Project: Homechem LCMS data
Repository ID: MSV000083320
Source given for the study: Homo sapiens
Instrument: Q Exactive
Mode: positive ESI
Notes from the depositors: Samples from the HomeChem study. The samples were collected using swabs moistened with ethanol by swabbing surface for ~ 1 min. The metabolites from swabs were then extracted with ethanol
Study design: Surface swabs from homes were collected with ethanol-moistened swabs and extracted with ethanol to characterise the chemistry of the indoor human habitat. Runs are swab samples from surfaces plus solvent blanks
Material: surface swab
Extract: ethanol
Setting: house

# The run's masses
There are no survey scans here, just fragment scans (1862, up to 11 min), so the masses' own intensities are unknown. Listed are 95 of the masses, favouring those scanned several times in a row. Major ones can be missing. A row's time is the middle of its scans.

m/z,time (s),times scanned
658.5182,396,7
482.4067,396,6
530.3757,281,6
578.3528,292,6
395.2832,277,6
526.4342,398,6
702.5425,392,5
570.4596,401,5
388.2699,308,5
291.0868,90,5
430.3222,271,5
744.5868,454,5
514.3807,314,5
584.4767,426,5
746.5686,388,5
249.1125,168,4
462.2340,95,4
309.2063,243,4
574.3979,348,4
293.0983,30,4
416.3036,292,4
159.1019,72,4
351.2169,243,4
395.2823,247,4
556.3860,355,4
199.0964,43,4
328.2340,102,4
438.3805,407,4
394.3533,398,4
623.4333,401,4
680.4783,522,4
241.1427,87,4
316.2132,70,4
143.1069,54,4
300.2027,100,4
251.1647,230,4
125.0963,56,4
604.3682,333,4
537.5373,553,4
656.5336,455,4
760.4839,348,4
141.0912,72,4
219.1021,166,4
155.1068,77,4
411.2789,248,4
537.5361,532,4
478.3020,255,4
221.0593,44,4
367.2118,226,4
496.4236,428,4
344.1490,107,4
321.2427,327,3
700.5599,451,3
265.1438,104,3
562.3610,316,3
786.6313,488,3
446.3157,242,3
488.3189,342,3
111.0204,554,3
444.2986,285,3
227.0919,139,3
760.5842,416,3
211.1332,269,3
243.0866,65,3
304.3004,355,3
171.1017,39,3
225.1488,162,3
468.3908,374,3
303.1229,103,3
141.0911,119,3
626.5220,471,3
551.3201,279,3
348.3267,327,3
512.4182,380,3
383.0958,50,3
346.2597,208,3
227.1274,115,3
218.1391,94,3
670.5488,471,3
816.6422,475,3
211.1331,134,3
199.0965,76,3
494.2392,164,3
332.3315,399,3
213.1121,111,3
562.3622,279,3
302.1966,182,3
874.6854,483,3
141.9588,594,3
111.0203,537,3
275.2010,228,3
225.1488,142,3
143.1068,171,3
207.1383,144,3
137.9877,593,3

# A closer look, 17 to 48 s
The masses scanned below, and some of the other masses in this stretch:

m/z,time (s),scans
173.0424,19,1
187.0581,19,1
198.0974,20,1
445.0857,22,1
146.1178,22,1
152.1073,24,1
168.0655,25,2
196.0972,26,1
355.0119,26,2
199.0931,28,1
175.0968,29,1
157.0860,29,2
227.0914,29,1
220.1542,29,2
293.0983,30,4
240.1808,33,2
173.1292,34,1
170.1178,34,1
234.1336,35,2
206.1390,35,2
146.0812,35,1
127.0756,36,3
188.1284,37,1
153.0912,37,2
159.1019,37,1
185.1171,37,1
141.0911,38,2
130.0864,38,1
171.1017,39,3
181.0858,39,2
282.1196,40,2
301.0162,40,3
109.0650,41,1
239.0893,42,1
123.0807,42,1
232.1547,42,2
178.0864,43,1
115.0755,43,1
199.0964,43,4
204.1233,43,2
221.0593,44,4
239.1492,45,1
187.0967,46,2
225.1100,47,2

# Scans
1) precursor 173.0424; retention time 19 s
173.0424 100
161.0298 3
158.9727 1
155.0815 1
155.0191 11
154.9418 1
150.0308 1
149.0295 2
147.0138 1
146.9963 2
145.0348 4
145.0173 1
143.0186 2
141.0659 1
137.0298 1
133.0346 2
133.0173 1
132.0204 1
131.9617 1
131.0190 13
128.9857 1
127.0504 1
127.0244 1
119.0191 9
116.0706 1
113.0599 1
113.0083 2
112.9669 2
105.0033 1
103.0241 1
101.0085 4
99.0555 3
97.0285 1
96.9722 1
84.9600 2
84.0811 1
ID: By mass alone: 127.0504 C5H7N2O2+, 99.0555 C4H7N2O+.

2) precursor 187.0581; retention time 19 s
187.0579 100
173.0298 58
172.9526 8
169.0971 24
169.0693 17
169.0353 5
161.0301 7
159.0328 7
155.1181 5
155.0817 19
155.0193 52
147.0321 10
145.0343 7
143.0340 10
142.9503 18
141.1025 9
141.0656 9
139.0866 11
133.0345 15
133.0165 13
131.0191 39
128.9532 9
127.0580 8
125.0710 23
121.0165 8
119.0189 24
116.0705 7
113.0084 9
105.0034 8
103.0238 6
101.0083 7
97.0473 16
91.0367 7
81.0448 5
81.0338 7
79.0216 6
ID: Tentative composition C6H12NaO5+. This ion alone may not settle the call.

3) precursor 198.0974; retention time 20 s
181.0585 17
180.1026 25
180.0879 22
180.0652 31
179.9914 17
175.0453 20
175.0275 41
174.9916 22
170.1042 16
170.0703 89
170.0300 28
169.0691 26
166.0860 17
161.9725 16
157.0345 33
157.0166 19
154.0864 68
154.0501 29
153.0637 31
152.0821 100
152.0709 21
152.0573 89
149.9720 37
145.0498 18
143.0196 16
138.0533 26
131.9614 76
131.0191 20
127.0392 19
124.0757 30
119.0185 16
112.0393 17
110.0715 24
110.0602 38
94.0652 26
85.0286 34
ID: Tentative composition C6H16NO6+. This scan alone may not settle the call.

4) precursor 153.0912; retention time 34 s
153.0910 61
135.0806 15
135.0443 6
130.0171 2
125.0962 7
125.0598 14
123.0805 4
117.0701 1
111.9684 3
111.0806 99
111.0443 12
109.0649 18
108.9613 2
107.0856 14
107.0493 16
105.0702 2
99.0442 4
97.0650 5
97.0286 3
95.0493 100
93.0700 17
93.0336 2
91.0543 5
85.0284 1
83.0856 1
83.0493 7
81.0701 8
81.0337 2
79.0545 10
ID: Composition C9H13O2+; not identified further. Estimated probability 1.00.
Peak formulas, by exact mass:
- 79.0545 C6H7+ (loss of C3H6O2)
- 81.0701 C6H9+ (loss of C3H4O2)
- 83.0493 C5H7O+ (loss of C4H6O)
- 91.0543 C7H7+ (loss of C2H6O2)
- 93.0700 C7H9+ (loss of C2H4O2)
- 95.0493 C6H7O+ (loss of C3H6O)
- 97.0650 C6H9O+ (loss of C3H4O)
- 99.0442 C5H7O2+ (loss of C4H6)
- 107.0493 C7H7O+ (loss of C2H6O)
- 107.0856 C8H11+ (loss of CH2O2)
- 109.0649 C7H9O+ (loss of C2H4O)
- 111.0443 C6H7O2+ (loss of C3H6)
- 111.0806 C7H11O+ (loss of C2H2O)
- 125.0598 C7H9O2+ (loss of C2H4)
- 153.0910 C9H13O2+ precursor

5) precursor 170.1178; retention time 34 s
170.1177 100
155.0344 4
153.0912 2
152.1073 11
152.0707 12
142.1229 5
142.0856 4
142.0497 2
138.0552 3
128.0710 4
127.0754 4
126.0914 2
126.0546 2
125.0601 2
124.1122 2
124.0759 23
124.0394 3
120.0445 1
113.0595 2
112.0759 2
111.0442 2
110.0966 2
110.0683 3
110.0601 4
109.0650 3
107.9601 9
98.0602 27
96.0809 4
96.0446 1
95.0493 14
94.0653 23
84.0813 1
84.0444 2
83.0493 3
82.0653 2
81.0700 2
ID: Composition C9H16NO2+; not identified further. May be an in-source fragment. Estimated probability 0.97.
Peak formulas, by exact mass:
- 81.0700 C6H9+ (loss of C3H7NO2)
- 82.0653 C5H8N+ (loss of C4H8O2)
- 83.0493 C5H7O+ (loss of C4H9NO)
- 84.0444 C4H6NO+ (loss of C5H10O)
- 84.0813 C5H10N+ (loss of C4H6O2)
- 94.0653 C6H8N+ (loss of C3H8O2)
- 95.0493 C6H7O+ (loss of C3H9NO)
- 96.0446 C5H6NO+ (loss of C4H10O)
- 96.0809 C6H10N+ (loss of C3H6O2)
- 98.0602 C5H8NO+ (loss of C4H8O)
- 109.0650 C7H9O+ (loss of C2H7NO)
- 110.0601 C6H8NO+ (loss of C3H8O)
- 110.0966 C7H12N+ (loss of C2H4O2)
- 111.0442 C6H7O2+ (loss of C3H9N)
- 112.0759 C6H10NO+ (loss of C3H6O)
- 113.0595 C6H9O2+ (loss of C3H7N)
- 124.0759 C7H10NO+ (loss of C2H6O)
- 124.1122 C8H14N+ (loss of CH2O2)
- 125.0601 C7H9O2+ (loss of C2H7N)
- 126.0546 C6H8NO2+ (loss of C3H8)
- 126.0914 C7H12NO+ (loss of C2H4O)
- 127.0754 C7H11O2+ (loss of C2H5N)
- 128.0710 C6H10NO2+ (loss of C3H6)
- 142.0856 C7H12NO2+ (loss of C2H4)
- 142.1229 C8H16NO+ (loss of CO)
- 152.1073 C9H14NO+ (loss of H2O)
- 153.0912 C9H13O2+ (loss of NH3)
- 170.1177 C9H16NO2+ precursor

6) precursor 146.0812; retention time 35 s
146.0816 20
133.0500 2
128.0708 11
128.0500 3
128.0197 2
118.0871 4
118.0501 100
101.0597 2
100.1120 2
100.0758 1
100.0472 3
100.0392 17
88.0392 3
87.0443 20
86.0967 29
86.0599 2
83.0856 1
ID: Ion C6H12NO3+, likely [M+H]+ of C6H11NO3; structure open. Estimated probability 0.99. Likely class: Carboxylic acids and derivatives.
Peak formulas, by exact mass:
- 87.0443 C4H7O2+ (loss of C2H5NO)
- 100.0392 C4H6NO2+ (loss of C2H6O)
- 118.0501 C4H8NO3+ (loss of C2H4)
- 128.0708 C6H10NO2+ (loss of H2O)
- 146.0816 C6H12NO3+ precursor

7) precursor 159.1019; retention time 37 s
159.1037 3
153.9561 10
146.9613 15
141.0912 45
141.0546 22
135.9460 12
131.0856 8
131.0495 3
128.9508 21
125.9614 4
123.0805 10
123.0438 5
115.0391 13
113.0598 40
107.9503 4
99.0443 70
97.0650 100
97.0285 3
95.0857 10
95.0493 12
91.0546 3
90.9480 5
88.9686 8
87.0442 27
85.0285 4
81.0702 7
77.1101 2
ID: Ion C8H15O3+, likely [M+H]+ of C8H14O3; structure open. Estimated probability 0.87.
Peak formulas, by exact mass:
- 81.0702 C6H9+ (loss of C2H6O3)
- 87.0442 C4H7O2+ (loss of C4H8O)
- 95.0493 C6H7O+
- 95.0857 C7H11+ (loss of CH2O2 + H2O)
- 97.0650 C6H9O+ (loss of C2H6O2)
- 99.0443 C5H7O2+ (loss of C3H8O)
- 113.0598 C6H9O2+ (loss of C2H6O)
- 115.0391 C5H7O3+ (loss of C3H8)
- 141.0912 C8H13O2+ (loss of H2O)

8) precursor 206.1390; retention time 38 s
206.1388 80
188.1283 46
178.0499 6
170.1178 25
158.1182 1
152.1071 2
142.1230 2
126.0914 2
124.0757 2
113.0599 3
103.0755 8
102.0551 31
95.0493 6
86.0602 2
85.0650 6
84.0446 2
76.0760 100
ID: C9H19NO4, seen as [M+H]+. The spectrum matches Dexpanthenol, CC(C)(CO)C(O)C(=O)NCCCO (MSI level 2). Class: Lipids and lipid-like molecules > Fatty Acyls.
Peak formulas, by exact mass:
- 76.0760 C3H10NO+ (loss of C6H10O3)
- 84.0446 C4H6NO+
- 85.0650 C5H9O+ (loss of C4H11NO3)
- 86.0602 C4H8NO+ (loss of C5H12O3)
- 95.0493 C6H7O+
- 102.0551 C4H8NO2+ (loss of C5H12O2)
- 103.0755 C5H11O2+ (loss of C4H9NO2)
- 113.0599 C6H9O2+
- 124.0757 C7H10NO+
- 142.1230 C8H16NO+ (loss of CH2O2 + H2O)
- 152.1071 C9H14NO+ (loss of 3 H2O)
- 170.1178 C9H16NO2+ (loss of 2 H2O)
- 188.1283 C9H18NO3+ (loss of H2O)
- 206.1388 C9H20NO4+ precursor

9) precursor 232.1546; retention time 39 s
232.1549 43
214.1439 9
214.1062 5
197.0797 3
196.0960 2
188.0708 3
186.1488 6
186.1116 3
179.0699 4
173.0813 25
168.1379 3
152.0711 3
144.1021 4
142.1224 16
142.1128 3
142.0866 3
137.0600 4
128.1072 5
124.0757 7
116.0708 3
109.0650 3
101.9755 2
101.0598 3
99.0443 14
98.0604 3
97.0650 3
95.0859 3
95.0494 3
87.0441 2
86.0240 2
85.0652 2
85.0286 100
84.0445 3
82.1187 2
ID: Lipid: CAR 4:0 (C11H21NO4, [M+H]+).
Peak formulas, by exact mass:
- 85.0286 C4H5O2+ (loss of C7H17NO2)
- 99.0443 C5H7O2+ (loss of C6H15NO2)
- 124.0757 C7H10NO+
- 128.1072 C7H14NO+ (loss of C4H8O3)
- 142.1224 C8H16NO+ (loss of C3H6O3)
- 144.1021 C7H14NO2+ (loss of C4H8O2)
- 173.0813 C8H13O4+ (loss of C3H9N)
- 186.1488 C10H20NO2+ (loss of CH2O2)
- 214.1439 C11H20NO3+ (loss of H2O)
- 232.1549 C11H22NO4+ precursor

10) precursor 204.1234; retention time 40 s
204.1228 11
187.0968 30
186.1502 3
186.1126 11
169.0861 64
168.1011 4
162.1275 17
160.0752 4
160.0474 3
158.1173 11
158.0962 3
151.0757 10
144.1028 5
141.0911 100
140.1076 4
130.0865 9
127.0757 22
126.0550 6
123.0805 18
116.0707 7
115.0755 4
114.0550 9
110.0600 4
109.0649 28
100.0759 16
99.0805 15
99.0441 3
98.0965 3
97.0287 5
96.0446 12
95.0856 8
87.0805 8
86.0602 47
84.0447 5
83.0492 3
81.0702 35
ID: Composition C9H18NO4+; not identified further. Estimated probability 0.99.
Peak formulas, by exact mass:
- 81.0702 C6H9+ (loss of C3H9NO4)
- 84.0447 C4H6NO+ (loss of C5H12O3)
- 86.0602 C4H8NO+ (loss of C5H10O3)
- 87.0805 C5H11O+ (loss of C4H7NO3)
- 95.0856 C7H11+ (loss of C2H7NO4)
- 96.0446 C5H6NO+
- 97.0287 C5H5O2+
- 99.0805 C6H11O+ (loss of C3H7NO3)
- 100.0759 C5H10NO+ (loss of C4H8O3)
- 109.0649 C7H9O+
- 114.0550 C5H8NO2+ (loss of C4H10O2)
- 115.0755 C6H11O2+ (loss of C3H7NO2)
- 116.0707 C5H10NO2+ (loss of C4H8O2)
- 126.0550 C6H8NO2+
- 127.0757 C7H11O2+ (loss of C2H7NO2)
- 130.0865 C6H12NO2+ (loss of C3H6O2)
- 140.1076 C8H14NO+ (loss of CH2O2 + H2O)
- 141.0911 C8H13O2+ (loss of CH5NO2)
- 144.1028 C7H14NO2+ (loss of C2H4O2)
- 151.0757 C9H11O2+ (loss of 2 H2O + NH3)
- 158.1173 C8H16NO2+ (loss of CH2O2)
- 168.1011 C9H14NO2+ (loss of 2 H2O)
- 169.0861 C9H13O3+ (loss of H2O + NH3)
- 186.1126 C9H16NO3+ (loss of H2O)
- 187.0968 C9H15O4+ (loss of NH3)
- 204.1228 C9H18NO4+ precursor

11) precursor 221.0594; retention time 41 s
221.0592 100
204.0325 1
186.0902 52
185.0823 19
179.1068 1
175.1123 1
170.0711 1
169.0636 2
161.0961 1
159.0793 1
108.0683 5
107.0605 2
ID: Ion C10H10ClN4+, likely [M+H]+ of C10H9ClN4; structure open. Estimated probability 0.98.
Peak formulas, by exact mass:
- 107.0605 C6H7N2+ (loss of C4H3ClN2)
- 108.0683 C6H8N2+•
- 185.0823 C10H9N4+ (loss of HCl)
- 186.0902 C10H10N4+•
- 221.0592 C10H10ClN4+ precursor
Candidates for C10H9ClN4 [M+H]+, with the chance of each:
- 0.29 4-N-(6-chloropyridazin-3-yl)benzene-1,4-diamine, Nc1ccc(Nc2ccc(Cl)nn2)cc1
- 0.04 4-N-(5-chloropyrimidin-2-yl)benzene-1,4-diamine, Nc1ccc(Nc2ncc(Cl)cn2)cc1
- 0.03 Nc1ccc(Nc2nccc(Cl)n2)cc1 (in silico)
- 0.64 none of these

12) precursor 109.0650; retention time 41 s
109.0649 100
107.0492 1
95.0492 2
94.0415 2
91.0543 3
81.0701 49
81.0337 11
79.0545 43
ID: Composition C7H9O+; not identified further. Estimated probability 1.00.
Peak formulas, by exact mass:
- 79.0545 C6H7+ (loss of CH2O)
- 81.0337 C5H5O+ (loss of C2H4)
- 81.0701 C6H9+ (loss of CO)
- 91.0543 C7H7+ (loss of H2O)
- 95.0492 C6H7O+ (loss of CH2)
- 109.0649 C7H9O+ precursor

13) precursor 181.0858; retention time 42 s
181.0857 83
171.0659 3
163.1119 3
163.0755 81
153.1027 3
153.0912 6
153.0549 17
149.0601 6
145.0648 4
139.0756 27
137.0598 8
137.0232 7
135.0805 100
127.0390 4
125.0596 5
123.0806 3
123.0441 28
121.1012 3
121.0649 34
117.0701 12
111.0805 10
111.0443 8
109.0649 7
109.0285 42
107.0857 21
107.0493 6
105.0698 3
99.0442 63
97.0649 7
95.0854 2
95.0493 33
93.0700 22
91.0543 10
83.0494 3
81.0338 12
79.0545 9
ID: Composition C10H13O3+; not identified further. Estimated probability 1.00.
Peak formulas, by exact mass:
- 79.0545 C6H7+ (loss of C4H6O3)
- 81.0338 C5H5O+ (loss of C5H8O2)
- 91.0543 C7H7+ (loss of C3H6O3)
- 93.0700 C7H9+ (loss of C3H4O3)
- 95.0493 C6H7O+ (loss of C4H6O2)
- 97.0649 C6H9O+ (loss of C4H4O2)
- 99.0442 C5H7O2+ (loss of C5H6O)
- 107.0493 C7H7O+ (loss of C3H6O2)
- 107.0857 C8H11+ (loss of C2H2O3)
- 109.0285 C6H5O2+ (loss of C4H8O)
- 109.0649 C7H9O+ (loss of C3H4O2)
- 111.0443 C6H7O2+ (loss of C4H6O)
- 111.0805 C7H11O+ (loss of C3H2O2)
- 117.0701 C9H9+ (loss of CH2O2 + H2O)
- 121.0649 C8H9O+ (loss of C2H4O2)
- 123.0441 C7H7O2+ (loss of C3H6O)
- 125.0596 C7H9O2+ (loss of C3H4O)
- 137.0232 C7H5O3+ (loss of C3H8)
- 137.0598 C8H9O2+ (loss of C2H4O)
- 139.0756 C8H11O2+ (loss of C2H2O)
- 149.0601 C9H9O2+ (loss of CH4O)
- 153.0549 C8H9O3+ (loss of C2H4)
- 153.0912 C9H13O2+ (loss of CO)
- 163.0755 C10H11O2+ (loss of H2O)
- 181.0857 C10H13O3+ precursor

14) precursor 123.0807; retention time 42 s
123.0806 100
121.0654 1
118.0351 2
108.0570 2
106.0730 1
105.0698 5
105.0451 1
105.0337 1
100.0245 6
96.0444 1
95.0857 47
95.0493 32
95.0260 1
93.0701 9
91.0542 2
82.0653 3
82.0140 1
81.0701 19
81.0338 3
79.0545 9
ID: Comes out with scan 7, and together they fit one molecule, C8H14O3, as [M+H]+ there and [M+H-2H2O]+ here. So this ion is probably C8H11O+.
Peak formulas, by exact mass:
- 79.0545 C6H7+ (loss of C2H4O)
- 81.0338 C5H5O+ (loss of C3H6)
- 81.0701 C6H9+ (loss of C2H2O)
- 91.0542 C7H7+ (loss of CH4O)
- 93.0701 C7H9+ (loss of CH2O)
- 95.0493 C6H7O+ (loss of C2H4)
- 95.0857 C7H11+ (loss of CO)
- 105.0698 C8H9+ (loss of H2O)

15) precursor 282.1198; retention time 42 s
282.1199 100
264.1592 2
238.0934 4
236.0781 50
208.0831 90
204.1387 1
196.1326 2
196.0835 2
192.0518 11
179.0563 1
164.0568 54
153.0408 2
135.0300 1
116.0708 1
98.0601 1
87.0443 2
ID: Ion C11H16N5O4+, likely [M+H]+ of C11H15N5O4; structure open. Estimated probability 0.95. Likely class: Imidazopyrimidines.
Peak formulas, by exact mass:
- 164.0568 C6H6N5O+ (loss of C5H10O3)
- 192.0518 C7H6N5O2+ (loss of C4H10O2)
- 208.0831 C8H10N5O2+ (loss of C3H6O2)
- 236.0781 C9H10N5O3+ (loss of C2H6O)
- 238.0934 C9H12N5O3+ (loss of C2H4O)
- 282.1199 C11H16N5O4+ precursor

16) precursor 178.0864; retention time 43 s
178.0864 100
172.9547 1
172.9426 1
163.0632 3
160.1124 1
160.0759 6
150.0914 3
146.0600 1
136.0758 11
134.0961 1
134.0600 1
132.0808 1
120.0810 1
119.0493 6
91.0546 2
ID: Ion C10H12NO2+, likely [M+H]+ of C10H11NO2; structure open. Estimated probability 0.90.
Peak formulas, by exact mass:
- 91.0546 C7H7+ (loss of C3H5NO2)
- 119.0493 C8H7O+ (loss of C2H5NO)
- 120.0810 C8H10N+ (loss of C2H2O2)
- 132.0808 C9H10N+ (loss of CH2O2)
- 134.0600 C8H8NO+ (loss of C2H4O)
- 134.0961 C9H12N+ (loss of CO2)
- 136.0758 C8H10NO+ (loss of C2H2O)
- 146.0600 C9H8NO+ (loss of CH4O)
- 150.0914 C9H12NO+ (loss of CO)
- 160.0759 C10H10NO+ (loss of H2O)
- 163.0632 C9H9NO2+•
- 178.0864 C10H12NO2+ precursor
Candidates for C10H11NO2 [M+H]+, with the chance of each:
- 0.14 5-Hydroxytryptophol, OCCc1c[nH]c2ccc(O)cc12
- 0.86 none of these

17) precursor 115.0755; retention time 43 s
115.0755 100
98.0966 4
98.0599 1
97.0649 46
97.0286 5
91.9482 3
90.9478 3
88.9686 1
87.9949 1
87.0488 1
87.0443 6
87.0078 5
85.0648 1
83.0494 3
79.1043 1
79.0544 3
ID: Ion C6H11O2+, likely [M+H]+ of C6H10O2; structure open. Estimated probability 0.97.
Peak formulas, by exact mass:
- 79.0544 C6H7+ (loss of 2 H2O)
- 83.0494 C5H7O+ (loss of CH4O)
- 87.0443 C4H7O2+ (loss of C2H4)
- 97.0649 C6H9O+ (loss of H2O)
- 115.0755 C6H11O2+ precursor
Candidates for C6H10O2 [M+H]+, with the chance of each:
- 0.07 3-hexenoic acid, CCC=CCC(=O)O
- 0.06 Adipaldehyde, O=CCCCCC=O
- 0.05 4-methyl-2-oxopentanal, CC(C)CC(=O)C=O
- 0.05 2,3-hexanedione, CCCC(=O)C(C)=O
- 0.04 Hexane-2,5-dione, CC(=O)CCC(C)=O
- 0.73 none of these

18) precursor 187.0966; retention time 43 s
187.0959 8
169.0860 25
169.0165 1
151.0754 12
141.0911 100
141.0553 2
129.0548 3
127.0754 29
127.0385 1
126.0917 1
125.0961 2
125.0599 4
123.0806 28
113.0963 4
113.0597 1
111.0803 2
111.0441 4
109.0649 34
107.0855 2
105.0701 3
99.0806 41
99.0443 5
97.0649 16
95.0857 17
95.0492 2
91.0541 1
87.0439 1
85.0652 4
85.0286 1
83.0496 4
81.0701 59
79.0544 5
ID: Composition C9H15O4+; not identified further. Estimated probability 1.00.
Peak formulas, by exact mass:
- 79.0544 C6H7+ (loss of C3H8O4)
- 81.0701 C6H9+ (loss of C3H6O4)
- 83.0496 C5H7O+ (loss of C4H8O3)
- 95.0857 C7H11+ (loss of C2H4O4)
- 97.0649 C6H9O+ (loss of C3H6O3)
- 99.0443 C5H7O2+ (loss of C4H8O2)
- 99.0806 C6H11O+ (loss of C3H4O3)
- 109.0649 C7H9O+ (loss of C2H6O3)
- 111.0441 C6H7O2+ (loss of C3H8O2)
- 113.0963 C7H13O+ (loss of C2H2O3)
- 125.0599 C7H9O2+ (loss of C2H6O2)
- 127.0754 C7H11O2+ (loss of C2H4O2)
- 141.0911 C8H13O2+ (loss of CH2O2)
- 151.0754 C9H11O2+ (loss of 2 H2O)
- 169.0860 C9H13O3+ (loss of H2O)
- 187.0959 C9H15O4+ precursor

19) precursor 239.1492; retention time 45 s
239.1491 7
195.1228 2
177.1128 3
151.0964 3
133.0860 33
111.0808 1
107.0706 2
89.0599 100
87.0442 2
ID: Composition C10H23O6+; not identified further. Estimated probability 1.00. Likely class: Organooxygen compounds. May be an in-source fragment.
Peak formulas, by exact mass:
- 89.0599 C4H9O2+ (loss of C6H14O4)
- 133.0860 C6H13O3+ (loss of C4H10O3)
- 239.1491 C10H23O6+ precursor

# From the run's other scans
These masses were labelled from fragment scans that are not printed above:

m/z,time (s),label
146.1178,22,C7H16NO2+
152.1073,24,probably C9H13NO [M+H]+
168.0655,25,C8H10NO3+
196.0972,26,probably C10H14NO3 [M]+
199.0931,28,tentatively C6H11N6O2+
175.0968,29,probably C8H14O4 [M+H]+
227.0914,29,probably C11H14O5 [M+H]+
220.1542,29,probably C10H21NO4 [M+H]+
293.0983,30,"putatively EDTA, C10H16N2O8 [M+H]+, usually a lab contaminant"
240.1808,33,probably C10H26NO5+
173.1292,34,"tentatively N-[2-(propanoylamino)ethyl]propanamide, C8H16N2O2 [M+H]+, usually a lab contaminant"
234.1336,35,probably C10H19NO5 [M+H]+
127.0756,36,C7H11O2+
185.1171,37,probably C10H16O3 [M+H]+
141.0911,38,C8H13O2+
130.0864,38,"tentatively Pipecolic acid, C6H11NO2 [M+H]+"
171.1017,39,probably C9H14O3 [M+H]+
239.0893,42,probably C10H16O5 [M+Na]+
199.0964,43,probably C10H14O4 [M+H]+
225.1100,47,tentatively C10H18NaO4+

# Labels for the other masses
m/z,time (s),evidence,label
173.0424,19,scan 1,unassigned
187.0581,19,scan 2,tentatively C6H12NaO5+
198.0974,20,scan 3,tentatively C6H16NO6+
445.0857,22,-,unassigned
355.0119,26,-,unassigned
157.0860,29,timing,probably [M+H-H2O]+ of the molecule that gives 175.0968 (C8H14O4)
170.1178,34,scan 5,C9H16NO2+
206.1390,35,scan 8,"putatively Dexpanthenol, C9H19NO4 [M+H]+"
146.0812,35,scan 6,probably C6H11NO3 [M+H]+
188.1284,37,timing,probably [M+H-H2O]+ of the molecule that gives 206.1390 (putatively Dexpanthenol)
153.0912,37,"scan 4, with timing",probably [M+H-H2O]+ of the molecule that gives 171.1017 (C9H14O3)
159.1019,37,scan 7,probably C8H14O3 [M+H]+
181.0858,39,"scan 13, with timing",probably [M+H-H2O]+ of the molecule that gives 199.0964 (C10H14O4)
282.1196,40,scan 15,probably C11H15N5O4 [M+H]+
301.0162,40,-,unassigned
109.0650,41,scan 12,C7H9O+
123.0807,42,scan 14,C8H11O+
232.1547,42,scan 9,"CAR 4:0, C11H21NO4 [M+H]+"
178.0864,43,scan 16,probably C10H11NO2 [M+H]+
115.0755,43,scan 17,probably C6H10O2 [M+H]+
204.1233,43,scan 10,C9H18NO4+
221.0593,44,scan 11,probably C10H9ClN4 [M+H]+
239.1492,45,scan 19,C10H23O6+
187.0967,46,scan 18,C9H15O4+

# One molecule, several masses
- At 29 s, 2 masses probably come from one molecule, C8H14O4: 175.0968 [M+H]+ and 157.0860 [M+H-H2O]+.
- At 35 s, 2 masses probably come from one molecule, putatively Dexpanthenol (C9H19NO4): 206.1390 [M+H]+ and 188.1284 [M+H-H2O]+.
- At 39 s, 2 masses probably come from one molecule, C9H14O3: 171.1017 [M+H]+ and 153.0912 [M+H-H2O]+.
- At 43 s, 2 masses probably come from one molecule, C10H14O4: 199.0964 [M+H]+ and 181.0858 [M+H-H2O]+.